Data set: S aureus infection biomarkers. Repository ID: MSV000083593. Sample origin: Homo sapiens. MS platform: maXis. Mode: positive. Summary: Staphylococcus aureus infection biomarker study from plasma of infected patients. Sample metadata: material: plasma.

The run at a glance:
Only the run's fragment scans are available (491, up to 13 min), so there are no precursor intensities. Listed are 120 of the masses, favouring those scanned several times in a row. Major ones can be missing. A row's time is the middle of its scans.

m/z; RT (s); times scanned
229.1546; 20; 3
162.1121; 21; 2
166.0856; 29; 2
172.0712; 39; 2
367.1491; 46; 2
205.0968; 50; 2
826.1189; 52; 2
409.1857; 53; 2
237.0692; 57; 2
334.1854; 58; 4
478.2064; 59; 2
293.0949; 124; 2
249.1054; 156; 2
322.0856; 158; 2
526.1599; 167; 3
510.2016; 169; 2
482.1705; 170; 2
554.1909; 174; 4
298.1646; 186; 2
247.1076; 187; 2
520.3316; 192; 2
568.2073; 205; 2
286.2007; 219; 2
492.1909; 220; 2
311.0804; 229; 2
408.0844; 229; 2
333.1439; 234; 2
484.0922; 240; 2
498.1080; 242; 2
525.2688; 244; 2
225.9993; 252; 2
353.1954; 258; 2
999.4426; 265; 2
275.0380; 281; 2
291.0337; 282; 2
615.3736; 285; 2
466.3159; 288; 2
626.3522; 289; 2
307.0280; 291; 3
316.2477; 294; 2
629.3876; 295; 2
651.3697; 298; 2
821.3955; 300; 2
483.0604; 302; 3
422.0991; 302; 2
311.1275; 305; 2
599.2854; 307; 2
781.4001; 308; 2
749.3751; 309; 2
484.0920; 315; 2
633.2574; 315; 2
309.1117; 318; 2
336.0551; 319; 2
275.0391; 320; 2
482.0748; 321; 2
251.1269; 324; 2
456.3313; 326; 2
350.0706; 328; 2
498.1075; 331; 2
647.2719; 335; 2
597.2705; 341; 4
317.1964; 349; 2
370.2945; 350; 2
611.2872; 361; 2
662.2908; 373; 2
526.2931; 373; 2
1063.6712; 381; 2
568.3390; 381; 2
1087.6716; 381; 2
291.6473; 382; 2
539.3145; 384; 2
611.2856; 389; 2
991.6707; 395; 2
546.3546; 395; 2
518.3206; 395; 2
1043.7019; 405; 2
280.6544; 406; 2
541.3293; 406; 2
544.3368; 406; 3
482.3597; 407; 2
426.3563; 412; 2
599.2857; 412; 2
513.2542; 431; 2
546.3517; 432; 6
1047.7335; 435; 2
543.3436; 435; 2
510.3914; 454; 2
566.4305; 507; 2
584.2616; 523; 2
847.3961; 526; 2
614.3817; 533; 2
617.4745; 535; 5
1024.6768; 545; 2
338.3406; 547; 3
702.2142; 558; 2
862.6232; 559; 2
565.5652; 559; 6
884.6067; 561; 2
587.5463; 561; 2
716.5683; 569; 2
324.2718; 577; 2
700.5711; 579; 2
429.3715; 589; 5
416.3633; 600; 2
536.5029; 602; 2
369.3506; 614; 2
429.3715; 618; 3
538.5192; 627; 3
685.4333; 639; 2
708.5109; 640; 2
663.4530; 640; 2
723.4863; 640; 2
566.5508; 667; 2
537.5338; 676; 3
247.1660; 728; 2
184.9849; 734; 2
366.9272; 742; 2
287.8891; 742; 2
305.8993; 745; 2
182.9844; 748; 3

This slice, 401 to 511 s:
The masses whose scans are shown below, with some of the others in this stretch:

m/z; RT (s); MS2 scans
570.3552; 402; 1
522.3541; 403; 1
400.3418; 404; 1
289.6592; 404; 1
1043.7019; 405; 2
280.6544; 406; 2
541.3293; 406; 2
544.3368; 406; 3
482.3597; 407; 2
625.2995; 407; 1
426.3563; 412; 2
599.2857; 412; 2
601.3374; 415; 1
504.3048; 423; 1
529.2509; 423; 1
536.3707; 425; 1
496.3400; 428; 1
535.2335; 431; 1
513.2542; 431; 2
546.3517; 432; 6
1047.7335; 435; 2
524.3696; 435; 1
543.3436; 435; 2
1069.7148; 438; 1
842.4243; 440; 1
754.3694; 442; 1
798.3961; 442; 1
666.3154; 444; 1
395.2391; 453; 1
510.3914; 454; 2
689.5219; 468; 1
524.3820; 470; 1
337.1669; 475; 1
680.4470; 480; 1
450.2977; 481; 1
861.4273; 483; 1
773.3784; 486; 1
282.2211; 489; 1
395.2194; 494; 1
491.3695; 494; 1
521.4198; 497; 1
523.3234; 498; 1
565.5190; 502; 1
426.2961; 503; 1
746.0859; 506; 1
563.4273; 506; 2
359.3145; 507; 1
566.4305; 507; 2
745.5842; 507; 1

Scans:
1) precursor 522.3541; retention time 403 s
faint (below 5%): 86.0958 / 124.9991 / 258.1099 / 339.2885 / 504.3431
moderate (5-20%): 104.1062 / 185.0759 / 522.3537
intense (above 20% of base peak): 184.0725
Lipid: LPC 18:1 (C26H52NO7P, [M+H]+).
Peaks:
  104.1062 C5H14NO+
  124.9991 C2H6O4P+
  184.0725 C5H15NO4P+
  522.3537 C26H53NO7P+ (precursor)

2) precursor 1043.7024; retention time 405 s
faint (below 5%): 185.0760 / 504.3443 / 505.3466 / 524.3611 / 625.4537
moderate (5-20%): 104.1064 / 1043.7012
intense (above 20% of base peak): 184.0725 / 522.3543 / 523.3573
Appears at about the same time as scan 1, and the two masses fit one molecule, C26H52NO7P, as [M+H]+ there and [2M+H]+ here. So this ion is probably C52H105N2O14P2+.

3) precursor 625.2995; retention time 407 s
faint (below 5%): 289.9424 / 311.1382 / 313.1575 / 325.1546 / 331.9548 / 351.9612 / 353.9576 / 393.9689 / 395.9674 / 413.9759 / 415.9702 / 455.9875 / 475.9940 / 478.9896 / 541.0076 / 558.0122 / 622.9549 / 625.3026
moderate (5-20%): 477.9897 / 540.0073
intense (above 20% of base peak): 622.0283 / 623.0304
Best ion formula, uncertain: C34H42N4NaO6+. This ion alone may not settle the call. Much of the strong signal is not assigned to this ion.

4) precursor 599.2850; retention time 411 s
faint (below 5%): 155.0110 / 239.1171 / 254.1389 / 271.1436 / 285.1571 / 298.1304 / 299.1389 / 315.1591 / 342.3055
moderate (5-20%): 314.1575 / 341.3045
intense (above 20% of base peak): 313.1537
Likely formula C34H38N4O6 ([M+H]+, ion C34H39N4O6+). (p = 0.92).
Peaks:
  299.1389 C17H19N2O3+
  313.1537 C18H21N2O3+
Possible structures for C34H38N4O6 [M+H]+ (probability):
  C=CC1=C(C)C(=Cc2[nH]c(Cc3[nH]c(C=C4NC(=O)C(C)=C4C=C)c(C)c3CCC(=O)O)c(CCC(=O)OC)c2C)NC1=O, p=21%
  C=CC1=C(C)C(=Cc2[nH]c(Cc3[nH]c(C=C4NC(=O)C(C)=C4C=C)c(C)c3CCC(=O)OC)c(CCC(=O)O)c2C)NC1=O, p=7%
  C=CC1=C(C)C(=O)NC1=Cc1[nH]c(Cc2[nH]c(C=C3NC(=O)C(C)=C3C=C)c(C)c2CCC(=O)OC)c(CCC(=O)O)c1C, p=7%
  COc1cc(-c2ccc(N(C)CCN(C)c3ccc(-c4cc(OC)c(C(C)=O)c(OC)c4)nc3)cn2)cc(OC)c1C(C)=O, p=6%
  C=CC1=C(C)C(=Cc2[nH]c(Cc3[nH]c(C=C4NC(=O)C(C=C)=C4C)c(C)c3CCC(=O)OC)c(CCC(=O)O)c2C)NC1=O, p=4%
  other, p=55%

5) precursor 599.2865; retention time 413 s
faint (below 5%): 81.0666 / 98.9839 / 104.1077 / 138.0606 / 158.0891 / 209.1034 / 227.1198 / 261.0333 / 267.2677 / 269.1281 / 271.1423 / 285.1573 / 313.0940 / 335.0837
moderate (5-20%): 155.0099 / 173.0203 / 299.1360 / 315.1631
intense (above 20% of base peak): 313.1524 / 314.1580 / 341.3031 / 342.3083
Ion formula C34H39N4O6+; adduct and structure open.

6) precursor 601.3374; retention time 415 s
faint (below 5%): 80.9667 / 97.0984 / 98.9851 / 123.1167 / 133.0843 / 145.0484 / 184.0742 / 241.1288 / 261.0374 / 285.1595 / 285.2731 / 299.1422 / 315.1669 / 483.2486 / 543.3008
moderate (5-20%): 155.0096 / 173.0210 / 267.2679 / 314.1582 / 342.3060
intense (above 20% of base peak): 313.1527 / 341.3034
A weak lead: LPI 18:0, C27H53O12P, [M+H]+. A better scan would help confirm this. (p = 0.60).
Peaks:
  155.0096 C3H8O5P+
  173.0210 C3H10O6P+
  267.2679 C18H35O+
  285.1595 C15H26O3P+
  341.3034 C21H41O3+

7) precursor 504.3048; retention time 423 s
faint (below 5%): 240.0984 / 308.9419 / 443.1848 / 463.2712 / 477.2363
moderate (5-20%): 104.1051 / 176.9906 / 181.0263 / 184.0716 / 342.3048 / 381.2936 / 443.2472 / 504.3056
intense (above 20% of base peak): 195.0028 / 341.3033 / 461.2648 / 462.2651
Ion formula C23H48NNaO7P+; adduct and structure open. A better scan would help confirm this.

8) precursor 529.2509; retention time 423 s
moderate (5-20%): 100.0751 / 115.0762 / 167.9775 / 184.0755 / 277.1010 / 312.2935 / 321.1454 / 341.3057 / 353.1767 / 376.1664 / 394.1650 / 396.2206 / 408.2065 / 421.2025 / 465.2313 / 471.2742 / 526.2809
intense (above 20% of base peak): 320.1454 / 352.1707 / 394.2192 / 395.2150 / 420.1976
Likely formula C32H33FN2O4 ([M+H]+, ion C32H34FN2O4+).

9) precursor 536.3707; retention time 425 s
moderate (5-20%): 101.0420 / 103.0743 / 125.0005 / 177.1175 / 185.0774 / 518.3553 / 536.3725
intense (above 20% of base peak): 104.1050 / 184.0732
Likely formula C27H54NO7P ([M+H]+, ion C27H55NO7P+). A better scan would help confirm this. (p = 0.83).
Peaks:
  103.0743 C5H11O2+
  184.0732 C5H15NO4P+
  536.3725 C27H55NO7P+ (precursor)

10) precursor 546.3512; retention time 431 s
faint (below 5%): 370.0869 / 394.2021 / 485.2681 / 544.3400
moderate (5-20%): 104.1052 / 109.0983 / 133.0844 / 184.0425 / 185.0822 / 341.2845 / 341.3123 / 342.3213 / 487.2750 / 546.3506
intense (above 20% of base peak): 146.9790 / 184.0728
A weak lead: LPC 20:3, C28H52NO7P, [M+H]+. (p = 0.67).
Peaks:
  184.0728 C5H15NO4P+
  546.3506 C28H53NO7P+ (precursor)

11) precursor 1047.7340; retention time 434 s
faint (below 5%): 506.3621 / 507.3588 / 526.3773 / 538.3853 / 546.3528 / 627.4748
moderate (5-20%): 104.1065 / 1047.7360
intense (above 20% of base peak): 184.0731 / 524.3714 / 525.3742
Ion formula C52H109N2O14P2+; adduct and structure open. Much of the strong signal is not assigned to this ion.

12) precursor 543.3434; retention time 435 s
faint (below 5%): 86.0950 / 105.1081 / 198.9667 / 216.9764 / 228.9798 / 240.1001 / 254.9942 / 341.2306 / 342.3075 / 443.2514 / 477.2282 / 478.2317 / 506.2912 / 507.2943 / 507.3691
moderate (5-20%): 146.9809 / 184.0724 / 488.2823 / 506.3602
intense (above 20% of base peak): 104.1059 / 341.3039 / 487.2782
Neutral losses: C4H8 to 487.2782. By mass alone: 104.1059 C5H14NO+. Commonly read as 104.1059 (choline), though other structures fit.

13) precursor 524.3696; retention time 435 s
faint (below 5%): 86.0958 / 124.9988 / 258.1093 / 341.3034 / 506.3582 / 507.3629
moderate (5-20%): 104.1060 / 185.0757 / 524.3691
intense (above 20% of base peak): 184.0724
Level 3: LPC 18:0 | C26H54NO7P | [M+H]+.
Peaks:
  104.1060 C5H14NO+
  124.9988 C2H6O4P+
  184.0724 C5H15NO4P+
  524.3691 C26H55NO7P+ (precursor)

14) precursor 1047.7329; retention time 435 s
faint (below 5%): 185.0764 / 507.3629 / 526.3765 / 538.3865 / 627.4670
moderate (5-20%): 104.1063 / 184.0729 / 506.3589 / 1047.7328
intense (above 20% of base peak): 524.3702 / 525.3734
Elutes with scan 13, and together they fit one molecule, C26H54NO7P, as [M+H]+ there and [2M+H]+ here. That would make the ion C52H109N2O14P2+.

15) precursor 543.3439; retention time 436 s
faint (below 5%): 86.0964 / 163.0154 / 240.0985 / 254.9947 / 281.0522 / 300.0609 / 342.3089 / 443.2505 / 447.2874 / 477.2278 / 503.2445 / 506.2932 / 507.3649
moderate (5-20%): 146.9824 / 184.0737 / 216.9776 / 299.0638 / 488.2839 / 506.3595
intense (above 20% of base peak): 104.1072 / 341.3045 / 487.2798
Neutral losses: C4H8 to 487.2798. By mass alone: 104.1072 C5H14NO+. Commonly read as 104.1072 (choline), though other structures fit.

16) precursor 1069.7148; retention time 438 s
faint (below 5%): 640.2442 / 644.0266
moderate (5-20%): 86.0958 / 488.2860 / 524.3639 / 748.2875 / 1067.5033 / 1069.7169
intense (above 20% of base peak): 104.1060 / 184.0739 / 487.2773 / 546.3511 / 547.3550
Appears at about the same time as scan 13, and together they fit one molecule, C26H54NO7P, as [M+H]+ there and [2M+Na]+ here. So this ion is probably C52H108N2NaO14P2+.

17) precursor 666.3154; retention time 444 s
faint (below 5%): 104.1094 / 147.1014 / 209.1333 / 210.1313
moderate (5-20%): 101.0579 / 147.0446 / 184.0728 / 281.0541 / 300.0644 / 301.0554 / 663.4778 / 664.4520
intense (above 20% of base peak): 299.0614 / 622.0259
Likely siloxane background ion. (p = 0.95)

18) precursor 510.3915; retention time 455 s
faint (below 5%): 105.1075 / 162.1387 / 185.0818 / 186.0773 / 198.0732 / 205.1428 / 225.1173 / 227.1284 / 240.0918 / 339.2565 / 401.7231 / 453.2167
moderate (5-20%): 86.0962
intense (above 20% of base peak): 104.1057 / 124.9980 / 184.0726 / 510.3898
Likely formula C26H56NO6P ([M+H]+, ion C26H57NO6P+). (p = 0.80). Likely class: Glycerophospholipids. A better scan would help confirm this.
Peaks:
  86.0962 C5H12N+
  104.1057 C5H14NO+
  184.0726 C5H15NO4P+
  510.3898 C26H57NO6P+ (precursor)

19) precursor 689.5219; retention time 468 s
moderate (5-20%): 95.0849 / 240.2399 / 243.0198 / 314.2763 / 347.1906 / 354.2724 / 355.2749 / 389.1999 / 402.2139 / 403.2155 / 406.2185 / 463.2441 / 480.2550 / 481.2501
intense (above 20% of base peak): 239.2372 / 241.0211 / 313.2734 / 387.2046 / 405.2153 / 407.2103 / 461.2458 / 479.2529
Best ion formula, uncertain: C37H74N2O7P+. A better scan would help confirm this. (p = 0.71).
Peaks:
  95.0849 C7H11+
  239.2372 C16H31O+
  241.0211 C5H10N2O7P+
  313.2734 C19H37O3+
  402.2139 C20H35O6P+•
  405.2153 C18H34N2O6P+

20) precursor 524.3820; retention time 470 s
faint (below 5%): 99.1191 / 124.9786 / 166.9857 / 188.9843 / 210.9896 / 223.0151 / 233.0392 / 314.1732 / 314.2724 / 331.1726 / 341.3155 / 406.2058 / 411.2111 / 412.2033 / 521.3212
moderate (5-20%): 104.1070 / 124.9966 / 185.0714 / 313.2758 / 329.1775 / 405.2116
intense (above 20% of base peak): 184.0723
Best ion formula, uncertain: C25H55N3O6P+. (p = 0.59).
Peaks:
  104.1070 C5H14NO+
  184.0723 C5H15NO4P+

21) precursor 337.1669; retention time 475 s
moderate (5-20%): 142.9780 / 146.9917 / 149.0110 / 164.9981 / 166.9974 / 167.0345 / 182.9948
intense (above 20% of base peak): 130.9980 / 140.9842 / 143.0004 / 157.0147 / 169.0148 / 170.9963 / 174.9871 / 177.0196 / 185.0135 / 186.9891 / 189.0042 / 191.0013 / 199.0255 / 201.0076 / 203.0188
Likely metal adduct ion. (p = 0.71)

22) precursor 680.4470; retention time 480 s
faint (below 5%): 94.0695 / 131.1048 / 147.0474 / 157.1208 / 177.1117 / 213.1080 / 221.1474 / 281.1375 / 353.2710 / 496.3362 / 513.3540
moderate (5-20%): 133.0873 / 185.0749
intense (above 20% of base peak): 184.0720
Best ion formula, uncertain: C34H67NO10P+. (p = 0.78). Likely class: Glycerophospholipids.
Peaks:
  157.1208 C9H17O2+
  184.0720 C5H15NO4P+

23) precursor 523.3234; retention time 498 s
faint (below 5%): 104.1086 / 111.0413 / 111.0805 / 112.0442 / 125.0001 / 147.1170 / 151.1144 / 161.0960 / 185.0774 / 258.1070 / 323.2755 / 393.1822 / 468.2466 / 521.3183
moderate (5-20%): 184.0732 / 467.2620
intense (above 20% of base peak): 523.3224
Ranked ion formulas (unconfirmed): C27H48NaO8+, score 0.24.

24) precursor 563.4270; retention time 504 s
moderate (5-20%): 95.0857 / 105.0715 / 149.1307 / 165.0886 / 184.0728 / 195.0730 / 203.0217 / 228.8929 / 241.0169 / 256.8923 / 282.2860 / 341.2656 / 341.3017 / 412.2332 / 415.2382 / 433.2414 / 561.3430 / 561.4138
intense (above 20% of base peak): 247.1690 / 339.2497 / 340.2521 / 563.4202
Likely formula C32H60O6 ([M+Na]+, ion C32H60NaO6+). A better scan would help confirm this. (p = 0.72).
Peaks:
  95.0857 C7H11+
  165.0886 C8H14NaO2+
  247.1690 C16H23O2+
  339.2497 C18H36NaO4+

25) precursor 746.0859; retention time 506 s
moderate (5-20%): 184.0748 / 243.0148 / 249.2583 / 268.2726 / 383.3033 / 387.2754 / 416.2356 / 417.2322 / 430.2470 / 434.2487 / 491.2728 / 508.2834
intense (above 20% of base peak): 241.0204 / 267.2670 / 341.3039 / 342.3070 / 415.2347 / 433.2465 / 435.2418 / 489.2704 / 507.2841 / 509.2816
No confident match or formula.

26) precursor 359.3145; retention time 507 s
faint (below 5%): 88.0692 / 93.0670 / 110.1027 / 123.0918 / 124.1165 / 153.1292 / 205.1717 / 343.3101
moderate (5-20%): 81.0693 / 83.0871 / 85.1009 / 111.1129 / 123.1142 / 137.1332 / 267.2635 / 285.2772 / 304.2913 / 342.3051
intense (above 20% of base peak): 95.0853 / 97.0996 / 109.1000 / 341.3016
Probably MG 18:0, C21H42O4, as [M+H]+. A better scan would help confirm this. (p = 0.73).
Peaks:
  81.0693 C6H9+
  85.1009 C6H13+
  95.0853 C7H11+
  109.1000 C8H13+
  285.2772 C18H37O2+ (C3H6O2 lost)

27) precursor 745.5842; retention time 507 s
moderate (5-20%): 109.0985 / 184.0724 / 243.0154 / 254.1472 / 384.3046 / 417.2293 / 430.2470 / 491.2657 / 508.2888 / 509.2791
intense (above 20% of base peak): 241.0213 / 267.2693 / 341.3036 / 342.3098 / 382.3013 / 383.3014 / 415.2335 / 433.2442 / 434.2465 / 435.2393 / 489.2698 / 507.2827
Ion formula C41H82N2O7P+; adduct and structure open. A better scan would help confirm this.

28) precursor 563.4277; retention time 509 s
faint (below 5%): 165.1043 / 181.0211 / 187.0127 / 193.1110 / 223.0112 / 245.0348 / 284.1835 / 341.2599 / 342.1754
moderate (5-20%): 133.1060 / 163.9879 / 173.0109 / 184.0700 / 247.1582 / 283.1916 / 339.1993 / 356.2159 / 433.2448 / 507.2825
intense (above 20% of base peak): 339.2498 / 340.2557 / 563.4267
Likely formula C32H60O6 ([M+Na]+, ion C32H60NaO6+). A better scan would help confirm this. (p = 0.72)

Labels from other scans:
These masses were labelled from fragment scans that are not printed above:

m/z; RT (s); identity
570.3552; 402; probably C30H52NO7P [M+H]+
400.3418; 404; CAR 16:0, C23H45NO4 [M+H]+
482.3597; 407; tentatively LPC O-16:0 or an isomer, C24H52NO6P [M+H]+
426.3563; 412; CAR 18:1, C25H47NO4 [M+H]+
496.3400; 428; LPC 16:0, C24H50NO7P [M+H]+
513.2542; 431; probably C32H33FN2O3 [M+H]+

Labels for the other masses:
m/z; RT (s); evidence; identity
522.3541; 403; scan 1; LPC 18:1, C26H52NO7P [M+H]+
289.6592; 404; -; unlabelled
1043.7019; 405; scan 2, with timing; probably [2M+H]+ of the molecule that gives 522.3541 (LPC 18:1)
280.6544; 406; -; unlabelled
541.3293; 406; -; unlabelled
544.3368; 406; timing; probably [M+Na]+ of the molecule that gives 522.3541 (LPC 18:1)
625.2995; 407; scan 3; tentatively C34H42N4NaO6+ (the spectrum may be mixed)
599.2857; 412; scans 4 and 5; probably C34H38N4O6 [M+H]+
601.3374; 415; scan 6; tentatively LPI 18:0, C27H53O12P [M+H]+
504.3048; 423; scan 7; probably C23H48NNaO7P+
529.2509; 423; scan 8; probably C32H33FN2O4 [M+H]+
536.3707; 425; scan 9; probably C27H54NO7P [M+H]+
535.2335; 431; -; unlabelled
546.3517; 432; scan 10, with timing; tentatively LPC 20:3, C28H52NO7P [M+H]+, though it may just be [M+Na]+ of the molecule that gives 524.3696 (LPC 18:0)
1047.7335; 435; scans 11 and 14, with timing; probably [2M+H]+ of the molecule that gives 524.3696 (LPC 18:0)
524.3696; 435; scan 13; LPC 18:0, C26H54NO7P [M+H]+
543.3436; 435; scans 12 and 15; unlabelled
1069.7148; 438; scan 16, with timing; probably [2M+Na]+ of the molecule that gives 524.3696 (LPC 18:0)
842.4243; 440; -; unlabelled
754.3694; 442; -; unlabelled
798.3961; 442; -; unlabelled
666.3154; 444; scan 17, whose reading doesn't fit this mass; unlabelled
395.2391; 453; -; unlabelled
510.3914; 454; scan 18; probably C26H56NO6P [M+H]+
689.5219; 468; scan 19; tentatively C37H74N2O7P+
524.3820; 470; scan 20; tentatively C25H55N3O6P+
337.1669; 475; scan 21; probably a metal adduct ion
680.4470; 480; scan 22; tentatively C34H67NO10P+
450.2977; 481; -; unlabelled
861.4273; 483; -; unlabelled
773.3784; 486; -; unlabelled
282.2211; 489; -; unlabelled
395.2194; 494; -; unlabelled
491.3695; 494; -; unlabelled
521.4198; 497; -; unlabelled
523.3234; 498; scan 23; unlabelled
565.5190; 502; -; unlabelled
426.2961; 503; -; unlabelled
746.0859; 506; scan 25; unlabelled
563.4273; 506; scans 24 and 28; probably C32H60O6 [M+Na]+
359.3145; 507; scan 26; likely MG 18:0, C21H42O4 [M+H]+
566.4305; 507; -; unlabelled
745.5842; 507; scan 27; probably C41H82N2O7P+

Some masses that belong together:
- At 403 s, 3 masses probably come from one molecule, LPC 18:1 (C26H52NO7P): 522.3541 [M+H]+, 544.3368 [M+Na]+ and 1043.7019 [2M+H]+.
- At 435 s, 3 masses probably come from one molecule, LPC 18:0 (C26H54NO7P): 524.3696 [M+H]+, 1047.7335 [2M+H]+ and 1069.7148 [2M+Na]+.